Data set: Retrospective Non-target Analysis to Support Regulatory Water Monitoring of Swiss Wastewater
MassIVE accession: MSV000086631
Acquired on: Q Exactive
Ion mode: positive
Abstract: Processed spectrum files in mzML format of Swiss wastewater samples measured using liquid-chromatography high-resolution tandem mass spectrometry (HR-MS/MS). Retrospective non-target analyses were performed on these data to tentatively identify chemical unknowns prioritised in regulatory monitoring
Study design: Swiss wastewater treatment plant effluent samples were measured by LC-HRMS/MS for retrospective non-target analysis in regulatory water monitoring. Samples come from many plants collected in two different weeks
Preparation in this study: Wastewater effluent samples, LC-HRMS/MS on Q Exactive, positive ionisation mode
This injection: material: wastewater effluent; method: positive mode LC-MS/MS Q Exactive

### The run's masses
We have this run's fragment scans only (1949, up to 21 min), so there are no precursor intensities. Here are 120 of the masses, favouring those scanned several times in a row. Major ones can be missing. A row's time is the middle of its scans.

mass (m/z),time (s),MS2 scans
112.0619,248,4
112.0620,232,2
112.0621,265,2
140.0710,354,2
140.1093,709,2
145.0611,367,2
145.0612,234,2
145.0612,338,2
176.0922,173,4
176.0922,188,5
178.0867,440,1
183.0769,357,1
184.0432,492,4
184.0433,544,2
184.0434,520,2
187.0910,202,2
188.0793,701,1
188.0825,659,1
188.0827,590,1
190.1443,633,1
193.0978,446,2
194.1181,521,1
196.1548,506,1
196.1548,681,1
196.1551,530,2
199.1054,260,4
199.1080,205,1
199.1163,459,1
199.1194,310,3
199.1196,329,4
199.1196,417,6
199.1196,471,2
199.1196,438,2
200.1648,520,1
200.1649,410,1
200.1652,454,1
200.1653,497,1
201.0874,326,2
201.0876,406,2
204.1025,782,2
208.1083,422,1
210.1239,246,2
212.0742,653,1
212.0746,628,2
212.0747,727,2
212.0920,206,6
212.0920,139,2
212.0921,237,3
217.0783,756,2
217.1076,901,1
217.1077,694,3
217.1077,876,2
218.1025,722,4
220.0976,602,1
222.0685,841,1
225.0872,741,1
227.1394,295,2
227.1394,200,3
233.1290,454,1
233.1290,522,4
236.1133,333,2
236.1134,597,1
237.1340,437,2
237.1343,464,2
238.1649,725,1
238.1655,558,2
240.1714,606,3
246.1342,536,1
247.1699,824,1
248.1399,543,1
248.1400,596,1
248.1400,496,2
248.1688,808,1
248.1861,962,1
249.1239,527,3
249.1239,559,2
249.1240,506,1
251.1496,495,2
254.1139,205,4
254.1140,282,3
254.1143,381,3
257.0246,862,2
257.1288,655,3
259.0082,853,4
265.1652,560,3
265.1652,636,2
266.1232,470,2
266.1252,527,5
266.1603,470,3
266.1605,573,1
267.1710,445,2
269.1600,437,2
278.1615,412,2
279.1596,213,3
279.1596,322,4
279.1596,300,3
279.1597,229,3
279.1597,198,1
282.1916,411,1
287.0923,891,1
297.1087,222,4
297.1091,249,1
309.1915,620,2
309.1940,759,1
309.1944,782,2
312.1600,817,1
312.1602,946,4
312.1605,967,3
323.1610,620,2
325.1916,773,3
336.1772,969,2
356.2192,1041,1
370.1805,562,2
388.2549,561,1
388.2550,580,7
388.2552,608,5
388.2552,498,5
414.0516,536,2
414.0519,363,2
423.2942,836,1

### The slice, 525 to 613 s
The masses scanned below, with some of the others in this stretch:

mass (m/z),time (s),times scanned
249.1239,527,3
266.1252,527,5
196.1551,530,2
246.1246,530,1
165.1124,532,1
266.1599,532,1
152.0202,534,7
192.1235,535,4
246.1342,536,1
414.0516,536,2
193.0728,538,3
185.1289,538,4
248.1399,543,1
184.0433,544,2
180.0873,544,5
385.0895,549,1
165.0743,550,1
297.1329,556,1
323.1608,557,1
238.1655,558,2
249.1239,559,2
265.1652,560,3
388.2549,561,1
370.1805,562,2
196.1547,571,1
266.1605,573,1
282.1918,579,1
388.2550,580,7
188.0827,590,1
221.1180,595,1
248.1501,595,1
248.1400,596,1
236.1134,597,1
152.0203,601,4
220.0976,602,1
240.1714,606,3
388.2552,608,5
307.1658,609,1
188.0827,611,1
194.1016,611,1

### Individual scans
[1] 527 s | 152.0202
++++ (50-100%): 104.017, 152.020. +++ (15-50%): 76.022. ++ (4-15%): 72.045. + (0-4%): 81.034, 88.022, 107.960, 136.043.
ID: Tentative composition C4H10NOS2+.
Annotated peaks:
  152.020 = C4H10NOS2+ (precursor)
  104.017 = C3H6NOS+ (loss of CH4S)
  88.022 = C3H6NS+ (loss of CH4OS)
  76.022 = C2H6NS+ (loss of C2H4OS)
  72.045 = C3H6NO+ (loss of CH4S2)

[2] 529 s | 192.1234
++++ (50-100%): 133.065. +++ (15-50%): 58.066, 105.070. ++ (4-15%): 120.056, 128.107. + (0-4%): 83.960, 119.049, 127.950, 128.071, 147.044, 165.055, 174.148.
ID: Tentative composition C8H18NO4+. This spectrum alone may not be enough to confirm it.

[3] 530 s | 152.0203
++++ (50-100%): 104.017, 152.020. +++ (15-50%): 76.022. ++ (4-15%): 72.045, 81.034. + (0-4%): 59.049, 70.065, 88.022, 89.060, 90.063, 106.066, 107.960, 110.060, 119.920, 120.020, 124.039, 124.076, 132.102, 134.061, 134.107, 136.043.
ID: Tentative composition C4H10NOS2+. This scan alone may not settle the call.
Annotated peaks:
  152.020 = C4H10NOS2+ (precursor)
  104.017 = C3H6NOS+ (loss of CH4S)
  88.022 = C3H6NS+ (loss of CH4OS)
  76.022 = C2H6NS+ (loss of C2H4OS)
  72.045 = C3H6NO+ (loss of CH4S2)

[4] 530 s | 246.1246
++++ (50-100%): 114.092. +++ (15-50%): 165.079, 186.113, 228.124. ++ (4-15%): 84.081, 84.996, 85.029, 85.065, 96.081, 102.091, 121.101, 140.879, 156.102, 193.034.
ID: Small ions: 156.102 C8H14NO2+, 121.101 C9H13+, 114.092 C6H12NO+, 102.091 C5H12NO+, 96.081 C6H10N+, 85.065 C5H9O+, 85.029 C4H5O2+, 84.081 C5H10N+.

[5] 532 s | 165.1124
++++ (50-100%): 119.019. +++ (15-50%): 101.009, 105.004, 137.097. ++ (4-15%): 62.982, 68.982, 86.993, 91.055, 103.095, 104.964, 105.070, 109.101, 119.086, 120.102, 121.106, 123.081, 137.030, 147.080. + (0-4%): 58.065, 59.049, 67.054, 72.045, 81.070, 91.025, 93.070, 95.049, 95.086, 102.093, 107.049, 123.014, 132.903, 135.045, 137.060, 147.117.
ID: Tentative composition C7H17O4+. This spectrum alone may not be enough to confirm it. Some main peaks are unassigned, so the spectrum may be mixed.

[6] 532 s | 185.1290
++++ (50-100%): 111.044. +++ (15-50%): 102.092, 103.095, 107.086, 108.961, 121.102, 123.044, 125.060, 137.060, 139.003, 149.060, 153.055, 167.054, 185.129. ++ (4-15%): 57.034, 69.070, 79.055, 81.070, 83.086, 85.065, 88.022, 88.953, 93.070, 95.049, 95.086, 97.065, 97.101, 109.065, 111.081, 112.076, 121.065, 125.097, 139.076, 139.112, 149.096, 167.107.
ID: Tentative composition C9H17N2O2+.

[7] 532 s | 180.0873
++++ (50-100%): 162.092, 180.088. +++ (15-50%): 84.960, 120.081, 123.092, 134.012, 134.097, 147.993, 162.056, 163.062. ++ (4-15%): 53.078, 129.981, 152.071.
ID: Unassigned.

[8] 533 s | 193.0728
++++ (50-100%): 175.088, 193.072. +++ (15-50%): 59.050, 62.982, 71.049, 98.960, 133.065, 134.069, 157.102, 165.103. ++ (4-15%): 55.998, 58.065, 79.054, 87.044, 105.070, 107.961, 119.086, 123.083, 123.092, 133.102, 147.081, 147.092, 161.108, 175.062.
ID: Tentative composition C8H9N4O2+. This scan alone may not settle the call.

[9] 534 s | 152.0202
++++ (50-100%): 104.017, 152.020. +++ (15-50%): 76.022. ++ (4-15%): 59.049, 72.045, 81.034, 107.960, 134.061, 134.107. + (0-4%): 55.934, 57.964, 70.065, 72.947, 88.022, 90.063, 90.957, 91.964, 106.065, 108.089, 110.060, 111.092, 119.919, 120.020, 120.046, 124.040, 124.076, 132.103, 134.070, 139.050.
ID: Tentative composition C4H10NOS2+. This scan alone may not settle the call.
Annotated peaks:
  152.020 = C4H10NOS2+ (precursor)
  104.017 = C3H6NOS+ (loss of CH4S)
  88.022 = C3H6NS+ (loss of CH4OS)
  76.022 = C2H6NS+ (loss of C2H4OS)
  72.045 = C3H6NO+ (loss of CH4S2)
  59.049 = C3H7O+ (loss of CH3NS2)

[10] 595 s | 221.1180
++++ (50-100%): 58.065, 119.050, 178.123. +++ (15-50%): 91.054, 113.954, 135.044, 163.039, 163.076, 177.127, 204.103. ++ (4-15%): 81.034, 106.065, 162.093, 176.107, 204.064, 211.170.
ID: Tentative composition C13H17O3+. Some main peaks are unassigned, so the spectrum may be mixed.

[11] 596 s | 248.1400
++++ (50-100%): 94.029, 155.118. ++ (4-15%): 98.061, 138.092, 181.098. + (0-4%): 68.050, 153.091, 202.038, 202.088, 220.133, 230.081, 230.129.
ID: C13H18N3O2+; most likely C13H17N3O2 as [M+H]+. No structure assigned.
Annotated peaks:
  181.098 = C9H13N2O2+ (loss of C4H5N)
  155.118 = C8H15N2O+ (loss of C5H3NO)
  138.092 = C8H12NO+
  98.061 = C5H8NO+
  94.029 = C5H4NO+

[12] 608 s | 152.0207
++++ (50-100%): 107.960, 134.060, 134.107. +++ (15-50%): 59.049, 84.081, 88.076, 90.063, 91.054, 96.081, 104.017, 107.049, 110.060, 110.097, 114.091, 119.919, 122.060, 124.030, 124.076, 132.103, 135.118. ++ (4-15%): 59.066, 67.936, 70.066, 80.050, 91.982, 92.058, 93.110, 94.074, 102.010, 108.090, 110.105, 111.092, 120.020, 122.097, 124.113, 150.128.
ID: Mass differences fit CH4S to 104.017.

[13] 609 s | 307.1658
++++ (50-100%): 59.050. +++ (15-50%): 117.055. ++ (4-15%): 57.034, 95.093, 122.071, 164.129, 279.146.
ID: Candidate ion formulas, none certain: C16H23N2O4+, score 0.69. The first would be C16H22N2O4 as [M+H]+. Assuming C16H23N2O4+: assigned ions: 164.129 C7H18NO3+, 117.055 C5H9O3+, 59.050 C3H7O+, 57.034 C3H5O+.

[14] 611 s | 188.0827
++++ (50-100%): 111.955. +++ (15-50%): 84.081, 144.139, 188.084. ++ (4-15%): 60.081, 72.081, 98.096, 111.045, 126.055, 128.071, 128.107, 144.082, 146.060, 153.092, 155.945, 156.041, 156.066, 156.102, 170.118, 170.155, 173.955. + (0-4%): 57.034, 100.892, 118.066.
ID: Small ions: 144.082 C10H10N+, 128.107 C7H14NO+, 98.096 C6H12N+, 84.081 C5H10N+, 72.081 C4H10N+, 60.081 C3H10N+. Commonly read as 84.081 (lysine or pipecolate immonium), though other structures fit.

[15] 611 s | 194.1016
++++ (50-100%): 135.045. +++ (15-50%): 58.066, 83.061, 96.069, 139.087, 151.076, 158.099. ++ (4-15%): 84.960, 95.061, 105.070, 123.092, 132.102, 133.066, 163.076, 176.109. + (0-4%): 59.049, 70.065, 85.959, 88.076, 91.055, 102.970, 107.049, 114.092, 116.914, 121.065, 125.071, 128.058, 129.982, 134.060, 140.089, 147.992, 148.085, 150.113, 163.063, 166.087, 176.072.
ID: Small ions: 132.102 C6H14NO2+, 105.070 C8H9+, 95.061 C5H7N2+, 83.061 C4H7N2+, 58.066 C3H8N+.

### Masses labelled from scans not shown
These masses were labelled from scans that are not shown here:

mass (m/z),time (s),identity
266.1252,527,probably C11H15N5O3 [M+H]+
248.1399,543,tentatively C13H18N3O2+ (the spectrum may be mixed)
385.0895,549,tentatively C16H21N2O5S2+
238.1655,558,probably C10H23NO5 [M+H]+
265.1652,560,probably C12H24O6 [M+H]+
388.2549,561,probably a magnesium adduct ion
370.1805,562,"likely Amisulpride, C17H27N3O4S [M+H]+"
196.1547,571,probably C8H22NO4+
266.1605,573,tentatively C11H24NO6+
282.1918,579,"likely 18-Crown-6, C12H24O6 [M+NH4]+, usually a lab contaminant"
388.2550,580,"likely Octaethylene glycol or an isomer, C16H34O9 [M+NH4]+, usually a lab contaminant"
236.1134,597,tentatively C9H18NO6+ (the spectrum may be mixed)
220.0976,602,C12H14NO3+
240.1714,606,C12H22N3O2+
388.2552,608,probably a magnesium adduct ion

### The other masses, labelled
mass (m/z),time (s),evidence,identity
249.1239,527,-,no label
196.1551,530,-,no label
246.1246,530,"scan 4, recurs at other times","no label (perhaps background, or a peak's tail)"
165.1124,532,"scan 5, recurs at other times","tentatively C7H17O4+ (the spectrum may be mixed) (perhaps background, or a peak's tail)"
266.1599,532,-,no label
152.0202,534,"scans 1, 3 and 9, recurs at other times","tentatively C4H10NOS2+ (perhaps background, or a peak's tail)"
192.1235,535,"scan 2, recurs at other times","tentatively C8H18NO4+ (perhaps background, or a peak's tail)"
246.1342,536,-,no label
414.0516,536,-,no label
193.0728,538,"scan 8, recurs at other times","tentatively C8H9N4O2+ (perhaps background, or a peak's tail)"
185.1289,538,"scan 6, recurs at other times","tentatively C9H17N2O2+ (perhaps background, or a peak's tail)"
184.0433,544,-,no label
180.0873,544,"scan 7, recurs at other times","no label (perhaps background, or a peak's tail)"
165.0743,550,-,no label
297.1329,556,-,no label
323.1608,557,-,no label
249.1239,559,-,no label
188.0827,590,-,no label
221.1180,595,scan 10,tentatively C13H17O3+ (the spectrum may be mixed)
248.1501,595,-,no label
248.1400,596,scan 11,probably C13H17N3O2 [M+H]+
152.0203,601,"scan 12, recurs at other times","no label (perhaps background, or a peak's tail)"
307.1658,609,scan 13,no label
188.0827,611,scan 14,no label
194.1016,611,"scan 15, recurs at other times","no label (perhaps background, or a peak's tail)"